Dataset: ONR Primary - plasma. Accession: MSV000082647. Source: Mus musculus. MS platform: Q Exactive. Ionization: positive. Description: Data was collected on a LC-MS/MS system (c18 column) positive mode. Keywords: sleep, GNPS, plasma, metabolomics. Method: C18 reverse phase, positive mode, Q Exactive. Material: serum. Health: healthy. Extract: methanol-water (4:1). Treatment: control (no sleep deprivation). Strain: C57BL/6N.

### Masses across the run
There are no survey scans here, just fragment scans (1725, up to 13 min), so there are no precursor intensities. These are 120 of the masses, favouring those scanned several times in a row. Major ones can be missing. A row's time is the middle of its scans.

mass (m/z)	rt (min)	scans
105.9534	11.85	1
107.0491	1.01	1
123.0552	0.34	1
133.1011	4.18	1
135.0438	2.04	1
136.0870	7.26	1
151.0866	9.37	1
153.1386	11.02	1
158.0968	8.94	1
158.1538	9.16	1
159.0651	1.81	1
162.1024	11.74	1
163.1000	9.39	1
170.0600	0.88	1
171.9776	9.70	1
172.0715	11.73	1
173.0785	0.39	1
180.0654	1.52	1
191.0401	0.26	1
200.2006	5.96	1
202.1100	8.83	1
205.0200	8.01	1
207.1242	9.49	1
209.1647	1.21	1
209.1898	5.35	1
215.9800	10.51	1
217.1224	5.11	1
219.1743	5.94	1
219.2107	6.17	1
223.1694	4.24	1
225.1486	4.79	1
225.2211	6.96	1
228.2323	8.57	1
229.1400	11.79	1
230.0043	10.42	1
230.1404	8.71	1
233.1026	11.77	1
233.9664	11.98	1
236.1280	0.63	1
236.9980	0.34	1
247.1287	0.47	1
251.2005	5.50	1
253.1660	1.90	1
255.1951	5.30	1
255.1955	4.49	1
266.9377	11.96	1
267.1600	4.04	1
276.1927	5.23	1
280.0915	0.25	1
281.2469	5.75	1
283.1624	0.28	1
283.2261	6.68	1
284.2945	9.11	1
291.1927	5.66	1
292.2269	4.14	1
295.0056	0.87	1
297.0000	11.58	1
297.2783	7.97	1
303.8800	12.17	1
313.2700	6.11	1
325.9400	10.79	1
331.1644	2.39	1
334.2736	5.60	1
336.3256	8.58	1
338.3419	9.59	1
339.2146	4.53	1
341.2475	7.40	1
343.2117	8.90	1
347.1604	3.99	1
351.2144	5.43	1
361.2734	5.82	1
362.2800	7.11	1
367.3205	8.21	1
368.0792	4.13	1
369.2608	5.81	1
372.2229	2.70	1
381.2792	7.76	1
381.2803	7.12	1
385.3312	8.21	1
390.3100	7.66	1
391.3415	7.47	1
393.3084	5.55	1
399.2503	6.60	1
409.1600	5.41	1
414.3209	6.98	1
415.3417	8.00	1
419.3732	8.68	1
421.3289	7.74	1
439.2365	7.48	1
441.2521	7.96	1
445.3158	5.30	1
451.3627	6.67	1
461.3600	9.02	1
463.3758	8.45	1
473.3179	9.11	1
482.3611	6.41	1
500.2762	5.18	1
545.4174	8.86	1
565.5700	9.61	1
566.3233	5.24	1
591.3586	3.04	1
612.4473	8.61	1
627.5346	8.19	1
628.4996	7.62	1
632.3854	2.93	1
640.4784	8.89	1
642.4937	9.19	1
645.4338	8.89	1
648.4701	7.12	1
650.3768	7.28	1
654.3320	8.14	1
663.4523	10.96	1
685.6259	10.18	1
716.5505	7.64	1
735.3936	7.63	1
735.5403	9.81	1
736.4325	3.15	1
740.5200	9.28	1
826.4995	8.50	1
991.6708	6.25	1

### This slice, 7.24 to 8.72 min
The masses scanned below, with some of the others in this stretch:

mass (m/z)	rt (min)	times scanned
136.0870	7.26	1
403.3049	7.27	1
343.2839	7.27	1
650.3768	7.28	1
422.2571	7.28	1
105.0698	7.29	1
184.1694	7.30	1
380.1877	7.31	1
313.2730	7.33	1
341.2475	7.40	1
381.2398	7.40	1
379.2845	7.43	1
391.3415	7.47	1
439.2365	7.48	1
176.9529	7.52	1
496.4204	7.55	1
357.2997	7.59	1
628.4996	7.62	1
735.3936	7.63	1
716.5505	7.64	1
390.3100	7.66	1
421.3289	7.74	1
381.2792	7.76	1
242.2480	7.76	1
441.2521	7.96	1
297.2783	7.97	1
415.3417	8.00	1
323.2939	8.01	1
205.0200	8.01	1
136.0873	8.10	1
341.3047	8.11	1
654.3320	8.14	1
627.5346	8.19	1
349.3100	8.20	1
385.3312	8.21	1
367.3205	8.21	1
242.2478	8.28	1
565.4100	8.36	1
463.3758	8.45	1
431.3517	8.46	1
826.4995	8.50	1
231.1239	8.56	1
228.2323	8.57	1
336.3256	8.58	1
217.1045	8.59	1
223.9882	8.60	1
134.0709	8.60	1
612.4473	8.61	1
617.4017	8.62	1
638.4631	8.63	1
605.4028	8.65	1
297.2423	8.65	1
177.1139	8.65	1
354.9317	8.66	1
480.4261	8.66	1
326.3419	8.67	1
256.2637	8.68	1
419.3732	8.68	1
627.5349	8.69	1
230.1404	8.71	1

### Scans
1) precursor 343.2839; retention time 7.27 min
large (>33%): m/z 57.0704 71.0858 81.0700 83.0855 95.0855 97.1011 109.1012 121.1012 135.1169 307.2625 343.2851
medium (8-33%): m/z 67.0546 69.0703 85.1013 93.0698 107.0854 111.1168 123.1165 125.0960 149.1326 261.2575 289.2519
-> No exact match. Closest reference: 16-hydroxypalmitic acid, O=C(O)CCCCCCCCCCCCCCCO ([M+H]+ 273.2424), shifted by +70.0419 (+C4H6O). Likely C20H38O4, observed as [M+H]+. The link is tentative.
Peaks:
  57.0704 C4H9+
  67.0546 C5H7+
  69.0703 C5H9+
  71.0858 C5H11+
  81.0700 C6H9+
  83.0855 C6H11+
  85.1013 C6H13+
  93.0698 C7H9+
  95.0855 C7H11+
  97.1011 C7H13+
  107.0854 C8H11+
  109.1012 C8H13+
  111.1168 C8H15+
  121.1012 C9H13+
  123.1165 C9H15+
  125.0960 C8H13O+
  135.1169 C10H15+
  149.1326 C11H17+
  289.2519 C20H33O+ loss of 3 H2O
  307.2625 C20H35O2+ loss of 2 H2O
  343.2851 C20H39O4+ (precursor)

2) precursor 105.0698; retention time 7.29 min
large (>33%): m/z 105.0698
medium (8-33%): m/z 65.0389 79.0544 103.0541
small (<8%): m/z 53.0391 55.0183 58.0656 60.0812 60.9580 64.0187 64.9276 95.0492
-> The ion is C8H9+.
Peaks:
  53.0391 C4H5+ loss of C4H4
  65.0389 C5H5+ loss of C3H4
  79.0544 C6H7+ loss of C2H2
  105.0698 C8H9+ (precursor)

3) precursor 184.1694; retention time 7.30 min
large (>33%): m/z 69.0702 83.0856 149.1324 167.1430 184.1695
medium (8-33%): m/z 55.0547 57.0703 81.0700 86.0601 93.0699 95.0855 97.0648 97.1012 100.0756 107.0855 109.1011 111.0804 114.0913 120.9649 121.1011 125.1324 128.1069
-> The ion is C11H22NO+.
Peaks:
  55.0547 C4H7+
  57.0703 C4H9+
  69.0702 C5H9+
  81.0700 C6H9+
  83.0856 C6H11+
  86.0601 C4H8NO+ loss of C7H14
  93.0699 C7H9+
  95.0855 C7H11+ loss of C4H11NO
  97.0648 C6H9O+ loss of C5H13N
  97.1012 C7H13+ loss of C4H9NO
  100.0756 C5H10NO+ loss of C6H12
  107.0855 C8H11+
  109.1011 C8H13+ loss of C3H9NO
  111.0804 C7H11O+ loss of C4H11N
  114.0913 C6H12NO+ loss of C5H10
  121.1011 C9H13+
  125.1324 C9H17+ loss of C2H5NO
  128.1069 C7H14NO+ loss of C4H8
  149.1324 C11H17+ loss of H2O + NH3
  167.1430 C11H19O+ loss of NH3
  184.1695 C11H22NO+ (precursor)

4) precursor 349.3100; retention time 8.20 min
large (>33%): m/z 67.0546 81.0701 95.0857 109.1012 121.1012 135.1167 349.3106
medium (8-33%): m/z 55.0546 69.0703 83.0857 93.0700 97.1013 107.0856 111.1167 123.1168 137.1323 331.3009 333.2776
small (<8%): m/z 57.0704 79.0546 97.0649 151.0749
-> The ion is C23H41O2+.
Peaks:
  55.0546 C4H7+
  57.0704 C4H9+
  67.0546 C5H7+
  69.0703 C5H9+
  79.0546 C6H7+
  81.0701 C6H9+
  83.0857 C6H11+
  93.0700 C7H9+
  95.0857 C7H11+
  97.0649 C6H9O+
  97.1013 C7H13+
  107.0856 C8H11+
  109.1012 C8H13+
  111.1167 C8H15+
  121.1012 C9H13+
  123.1168 C9H15+
  135.1167 C10H15+
  137.1323 C10H17+
  151.0749 C9H11O2+
  331.3009 C23H39O+ loss of H2O
  333.2776 C22H37O2+ loss of CH4
  349.3106 C23H41O2+ (precursor)

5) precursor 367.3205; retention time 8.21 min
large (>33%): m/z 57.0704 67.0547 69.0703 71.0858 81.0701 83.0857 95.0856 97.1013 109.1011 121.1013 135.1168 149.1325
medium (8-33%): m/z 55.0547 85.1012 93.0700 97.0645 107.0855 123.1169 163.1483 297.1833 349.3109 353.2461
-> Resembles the [M+H]+ spectrum of FA 22:1 (m/z 339.3258); the precursor differs by +CO. So [M+H]+ of C23H42O3.
Peaks:
  55.0547 C4H7+
  57.0704 C4H9+
  67.0547 C5H7+
  69.0703 C5H9+
  71.0858 C5H11+
  81.0701 C6H9+
  83.0857 C6H11+
  85.1012 C6H13+
  93.0700 C7H9+
  95.0856 C7H11+
  97.0645 C6H9O+
  97.1013 C7H13+
  107.0855 C8H11+
  109.1011 C8H13+
  121.1013 C9H13+
  123.1169 C9H15+
  135.1168 C10H15+
  149.1325 C11H17+
  163.1483 C12H19+
  349.3109 C23H41O2+ loss of H2O

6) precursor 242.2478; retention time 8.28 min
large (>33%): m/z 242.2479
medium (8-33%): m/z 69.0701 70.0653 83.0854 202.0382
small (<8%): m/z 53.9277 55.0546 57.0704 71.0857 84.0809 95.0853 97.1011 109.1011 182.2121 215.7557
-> Ion C15H32NO+, likely [M+H]+ of C15H31NO; structure open.
Peaks:
  55.0546 C4H7+
  57.0704 C4H9+
  69.0701 C5H9+
  70.0653 C4H8N+
  71.0857 C5H11+
  83.0854 C6H11+
  84.0809 C5H10N+
  95.0853 C7H11+
  97.1011 C7H13+
  109.1011 C8H13+
  242.2479 C15H32NO+ (precursor)

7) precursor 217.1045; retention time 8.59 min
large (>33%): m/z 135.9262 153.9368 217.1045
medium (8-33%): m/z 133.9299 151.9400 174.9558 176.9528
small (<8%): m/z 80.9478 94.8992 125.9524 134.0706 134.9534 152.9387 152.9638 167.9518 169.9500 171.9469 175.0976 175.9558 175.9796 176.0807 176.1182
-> Reads as inorganic or metal-containing ion. A better scan would help confirm this.

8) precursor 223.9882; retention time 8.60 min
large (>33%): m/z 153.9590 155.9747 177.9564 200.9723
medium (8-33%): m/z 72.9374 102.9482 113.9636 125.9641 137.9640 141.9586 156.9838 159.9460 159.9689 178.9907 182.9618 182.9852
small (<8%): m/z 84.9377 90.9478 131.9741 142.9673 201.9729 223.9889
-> Reads as inorganic or metal-containing ion.

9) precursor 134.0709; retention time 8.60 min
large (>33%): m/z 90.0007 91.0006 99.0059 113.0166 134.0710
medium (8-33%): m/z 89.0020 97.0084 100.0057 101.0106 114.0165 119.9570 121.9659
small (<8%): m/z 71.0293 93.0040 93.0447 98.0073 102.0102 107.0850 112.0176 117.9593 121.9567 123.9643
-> Ion formula probably C7H8N3+. May be an in-source fragment. Much of the strong signal is not assigned to this ion.

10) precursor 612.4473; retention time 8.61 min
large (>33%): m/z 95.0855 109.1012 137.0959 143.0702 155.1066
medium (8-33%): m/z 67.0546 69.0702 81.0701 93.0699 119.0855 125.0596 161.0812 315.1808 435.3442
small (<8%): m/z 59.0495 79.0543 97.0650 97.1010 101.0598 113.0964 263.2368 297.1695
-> Ion formula probably C34H62NO8+.
Peaks:
  67.0546 C5H7+
  69.0702 C5H9+
  81.0701 C6H9+
  93.0699 C7H9+
  95.0855 C7H11+
  97.0650 C6H9O+
  97.1010 C7H13+
  109.1012 C8H13+
  119.0855 C9H11+
  125.0596 C7H9O2+
  137.0959 C9H13O+
  143.0702 C7H11O3+
  155.1066 C9H15O2+
  161.0812 C7H13O4+
  263.2368 C18H31O+
  297.1695 C16H25O5+
  315.1808 C16H27O6+

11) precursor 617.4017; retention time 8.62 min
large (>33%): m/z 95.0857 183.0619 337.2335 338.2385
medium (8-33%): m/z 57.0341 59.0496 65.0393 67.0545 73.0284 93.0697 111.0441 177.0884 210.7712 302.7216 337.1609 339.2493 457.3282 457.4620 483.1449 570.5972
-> Ion formula probably C34H58NaO8+. Another ion of the same compound would help confirm this.
Peaks:
  57.0341 C3H5O+
  59.0496 C3H7O+
  65.0393 C5H5+
  67.0545 C5H7+
  73.0284 C3H5O2+
  93.0697 C7H9+
  95.0857 C7H11+
  111.0441 C6H7O2+
  177.0884 C9H14NaO2+
  183.0619 C7H12NaO4+
  337.1609 C16H26NaO6+
  337.2335 C18H34NaO4+
  339.2493 C18H36NaO4+
  457.3282 C27H46NaO4+

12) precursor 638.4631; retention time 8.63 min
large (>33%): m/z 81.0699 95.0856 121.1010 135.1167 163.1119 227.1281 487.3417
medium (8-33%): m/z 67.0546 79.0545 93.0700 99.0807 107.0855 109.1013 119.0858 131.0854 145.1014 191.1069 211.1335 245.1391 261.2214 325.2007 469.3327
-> Ion formula probably C36H64NO8+.
Peaks:
  67.0546 C5H7+
  79.0545 C6H7+
  81.0699 C6H9+
  93.0700 C7H9+
  95.0856 C7H11+
  99.0807 C6H11O+
  107.0855 C8H11+
  109.1013 C8H13+
  119.0858 C9H11+
  121.1010 C9H13+
  131.0854 C10H11+
  135.1167 C10H15+
  145.1014 C11H13+
  163.1119 C11H15O+
  191.1069 C12H15O2+
  211.1335 C12H19O3+
  227.1281 C12H19O4+
  245.1391 C12H21O5+
  261.2214 C18H29O+
  325.2007 C18H29O5+

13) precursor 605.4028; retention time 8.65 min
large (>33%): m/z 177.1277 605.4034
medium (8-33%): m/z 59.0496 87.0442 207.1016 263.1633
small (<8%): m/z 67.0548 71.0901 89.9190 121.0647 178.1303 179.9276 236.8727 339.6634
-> Ion C33H58NaO8+, likely [M+Na]+ of C33H58O8; structure open. Another ion of the same compound would help confirm this.
Peaks:
  59.0496 C3H7O+
  67.0548 C5H7+
  87.0442 C4H7O2+
  121.0647 C8H9O+
  177.1277 C12H17O+
  207.1016 C12H15O3+
  263.1633 C16H23O3+
  605.4034 C33H58NaO8+ (precursor)

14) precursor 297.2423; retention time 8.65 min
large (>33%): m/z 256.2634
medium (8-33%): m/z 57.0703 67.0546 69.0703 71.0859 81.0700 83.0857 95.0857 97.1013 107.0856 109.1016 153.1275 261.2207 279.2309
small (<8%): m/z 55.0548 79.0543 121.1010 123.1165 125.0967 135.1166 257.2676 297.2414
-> The ion is C18H33O3+.
Peaks:
  55.0548 C4H7+
  57.0703 C4H9+
  67.0546 C5H7+
  69.0703 C5H9+
  71.0859 C5H11+
  81.0700 C6H9+
  83.0857 C6H11+
  95.0857 C7H11+
  97.1013 C7H13+
  107.0856 C8H11+
  109.1016 C8H13+
  121.1010 C9H13+
  123.1165 C9H15+
  135.1166 C10H15+
  153.1275 C10H17O+
  261.2207 C18H29O+ loss of 2 H2O
  279.2309 C18H31O2+ loss of H2O
  297.2414 C18H33O3+ (precursor)

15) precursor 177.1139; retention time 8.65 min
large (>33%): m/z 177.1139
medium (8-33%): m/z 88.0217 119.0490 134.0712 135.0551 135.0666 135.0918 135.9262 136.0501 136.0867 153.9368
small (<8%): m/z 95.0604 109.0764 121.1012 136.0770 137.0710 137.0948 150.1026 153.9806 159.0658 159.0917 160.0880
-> Ion formula probably C9H13N4+. A better scan would help confirm this.

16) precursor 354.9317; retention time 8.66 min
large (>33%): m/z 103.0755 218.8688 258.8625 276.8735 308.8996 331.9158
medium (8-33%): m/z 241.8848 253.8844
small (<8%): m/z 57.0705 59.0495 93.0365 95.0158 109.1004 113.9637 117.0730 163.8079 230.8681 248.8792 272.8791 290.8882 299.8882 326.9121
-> Reads as inorganic or metal-containing ion.

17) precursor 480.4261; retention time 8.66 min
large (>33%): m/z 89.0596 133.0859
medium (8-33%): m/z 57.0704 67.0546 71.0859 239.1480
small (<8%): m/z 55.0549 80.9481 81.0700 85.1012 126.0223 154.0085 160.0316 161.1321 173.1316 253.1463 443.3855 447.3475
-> Ion C26H58NO6+, likely [M+NH4]+ of C26H54O6; structure open. Likely class: Organooxygen compounds.
Peaks:
  55.0549 C4H7+
  57.0704 C4H9+
  67.0546 C5H7+
  71.0859 C5H11+
  81.0700 C6H9+
  85.1012 C6H13+
  161.1321 C12H17+
  173.1316 C13H17+
  239.1480 C10H23O6+
Chance of each structure for C26H54O6 [M+NH4]+:
  2-[2-[2-[2-(2-hexadecoxyethoxy)ethoxy]ethoxy]ethoxy]ethanol, CCCCCCCCCCCCCCCCOCCOCCOCCOCCOCCO: 0.48
  something else: 0.52

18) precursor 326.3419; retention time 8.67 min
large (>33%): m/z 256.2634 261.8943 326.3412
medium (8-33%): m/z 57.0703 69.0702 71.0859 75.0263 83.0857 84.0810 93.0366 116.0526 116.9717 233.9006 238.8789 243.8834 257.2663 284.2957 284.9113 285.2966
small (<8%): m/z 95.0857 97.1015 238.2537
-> Ion formula probably C21H44NO+.
Peaks:
  57.0703 C4H9+
  69.0702 C5H9+
  71.0859 C5H11+
  83.0857 C6H11+
  84.0810 C5H10N+
  97.1015 C7H13+
  238.2537 C16H32N+ loss of C5H12O
  256.2634 C16H34NO+ loss of C5H10
  284.2957 C18H38NO+ loss of C3H6
  326.3412 C21H44NO+ (precursor)

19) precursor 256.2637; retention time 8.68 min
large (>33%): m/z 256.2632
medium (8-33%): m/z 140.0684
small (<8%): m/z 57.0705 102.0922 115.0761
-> Ion formula probably C16H34NO+.

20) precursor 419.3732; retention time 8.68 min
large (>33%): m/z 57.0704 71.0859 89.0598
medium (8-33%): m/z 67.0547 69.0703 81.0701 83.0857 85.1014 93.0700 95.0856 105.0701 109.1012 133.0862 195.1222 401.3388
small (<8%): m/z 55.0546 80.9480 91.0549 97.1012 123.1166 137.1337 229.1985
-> Ion C24H51O5+, likely [M+H]+ of C24H50O5; structure open. Likely class: Organooxygen compounds.
Peaks:
  55.0546 C4H7+
  57.0704 C4H9+
  67.0547 C5H7+
  69.0703 C5H9+
  71.0859 C5H11+
  81.0701 C6H9+
  83.0857 C6H11+
  85.1014 C6H13+
  91.0549 C7H7+
  93.0700 C7H9+
  95.0856 C7H11+
  97.1012 C7H13+
  105.0701 C8H9+
  109.1012 C8H13+
  123.1166 C9H15+
  195.1222 C8H19O5+
Chance of each structure for C24H50O5 [M+H]+:
  2-[2-[2-(2-hexadecoxyethoxy)ethoxy]ethoxy]ethanol, CCCCCCCCCCCCCCCCOCCOCCOCCOCCO: 0.49
  something else: 0.51

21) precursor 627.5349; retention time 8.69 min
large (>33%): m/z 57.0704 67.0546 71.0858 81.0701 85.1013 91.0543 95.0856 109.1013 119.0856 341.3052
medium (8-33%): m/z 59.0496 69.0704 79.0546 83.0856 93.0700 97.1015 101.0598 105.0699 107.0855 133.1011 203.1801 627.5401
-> Ion formula probably C41H71O4+.
Peaks:
  57.0704 C4H9+
  59.0496 C3H7O+
  67.0546 C5H7+
  69.0704 C5H9+
  71.0858 C5H11+
  79.0546 C6H7+
  81.0701 C6H9+
  83.0856 C6H11+
  85.1013 C6H13+
  91.0543 C7H7+
  93.0700 C7H9+
  95.0856 C7H11+
  97.1015 C7H13+
  101.0598 C5H9O2+
  105.0699 C8H9+
  107.0855 C8H11+
  109.1013 C8H13+
  119.0856 C9H11+
  133.1011 C10H13+
  203.1801 C15H23+
  341.3052 C21H41O3+
  627.5401 C41H71O4+ (precursor)

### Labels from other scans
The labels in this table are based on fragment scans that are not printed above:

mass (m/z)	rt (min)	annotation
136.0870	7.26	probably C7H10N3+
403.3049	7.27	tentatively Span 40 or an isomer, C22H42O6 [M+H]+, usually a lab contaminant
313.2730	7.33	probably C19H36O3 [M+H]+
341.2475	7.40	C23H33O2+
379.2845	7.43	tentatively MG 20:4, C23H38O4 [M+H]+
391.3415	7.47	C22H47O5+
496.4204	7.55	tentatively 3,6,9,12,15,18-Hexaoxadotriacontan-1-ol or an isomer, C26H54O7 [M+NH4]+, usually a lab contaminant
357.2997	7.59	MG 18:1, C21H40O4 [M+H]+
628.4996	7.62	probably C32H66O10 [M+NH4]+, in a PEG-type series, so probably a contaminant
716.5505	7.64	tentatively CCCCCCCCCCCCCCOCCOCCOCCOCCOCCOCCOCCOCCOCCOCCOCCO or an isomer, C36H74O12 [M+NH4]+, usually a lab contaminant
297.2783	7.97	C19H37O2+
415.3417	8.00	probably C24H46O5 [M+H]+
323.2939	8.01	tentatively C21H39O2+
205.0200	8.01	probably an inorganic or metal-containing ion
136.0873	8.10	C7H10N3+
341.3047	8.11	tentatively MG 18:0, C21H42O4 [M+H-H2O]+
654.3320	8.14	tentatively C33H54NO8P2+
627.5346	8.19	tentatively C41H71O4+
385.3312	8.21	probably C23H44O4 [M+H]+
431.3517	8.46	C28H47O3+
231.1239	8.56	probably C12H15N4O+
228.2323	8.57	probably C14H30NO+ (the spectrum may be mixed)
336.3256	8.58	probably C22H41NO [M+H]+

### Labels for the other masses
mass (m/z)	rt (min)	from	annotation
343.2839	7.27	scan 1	probably C20H38O4 [M+H]+
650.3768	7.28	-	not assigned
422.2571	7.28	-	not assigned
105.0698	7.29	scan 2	C8H9+
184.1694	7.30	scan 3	C11H22NO+
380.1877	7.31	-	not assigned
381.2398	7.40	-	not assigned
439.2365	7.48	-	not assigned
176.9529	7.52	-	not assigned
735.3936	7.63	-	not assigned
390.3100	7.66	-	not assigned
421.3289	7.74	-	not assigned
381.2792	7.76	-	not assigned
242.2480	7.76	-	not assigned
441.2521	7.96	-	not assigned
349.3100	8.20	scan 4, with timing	probably [M+H-2H2O]+ of the molecule that gives 385.3312 (C23H44O4)
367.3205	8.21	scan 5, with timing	probably [M+H-H2O]+ of the molecule that gives 385.3312 (C23H44O4)
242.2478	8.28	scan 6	probably C15H31NO [M+H]+
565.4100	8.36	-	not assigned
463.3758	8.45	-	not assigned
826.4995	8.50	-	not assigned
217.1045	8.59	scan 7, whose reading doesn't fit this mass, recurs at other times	not assigned (perhaps background, or a peak's tail)
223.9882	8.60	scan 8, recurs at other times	probably an inorganic or metal-containing ion (perhaps background, or a peak's tail)
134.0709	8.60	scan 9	tentatively C7H8N3+ (the spectrum may be mixed)
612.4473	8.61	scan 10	tentatively C34H62NO8+
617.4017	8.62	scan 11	tentatively C34H58NaO8+
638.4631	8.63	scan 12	tentatively C36H64NO8+
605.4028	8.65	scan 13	probably C33H58O8 [M+Na]+
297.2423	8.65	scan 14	C18H33O3+
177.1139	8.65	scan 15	tentatively C9H13N4+
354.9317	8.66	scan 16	probably an inorganic or metal-containing ion
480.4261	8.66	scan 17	probably C26H54O6 [M+NH4]+
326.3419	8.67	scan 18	tentatively C21H44NO+
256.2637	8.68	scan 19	tentatively C16H34NO+
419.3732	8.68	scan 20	probably C24H50O5 [M+H]+
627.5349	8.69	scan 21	tentatively C41H71O4+
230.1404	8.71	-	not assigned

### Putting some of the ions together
- At 8.21 min, 3 masses probably come from one molecule, C23H44O4: 385.3312 [M+H]+, 367.3205 [M+H-H2O]+ and 349.3100 [M+H-2H2O]+.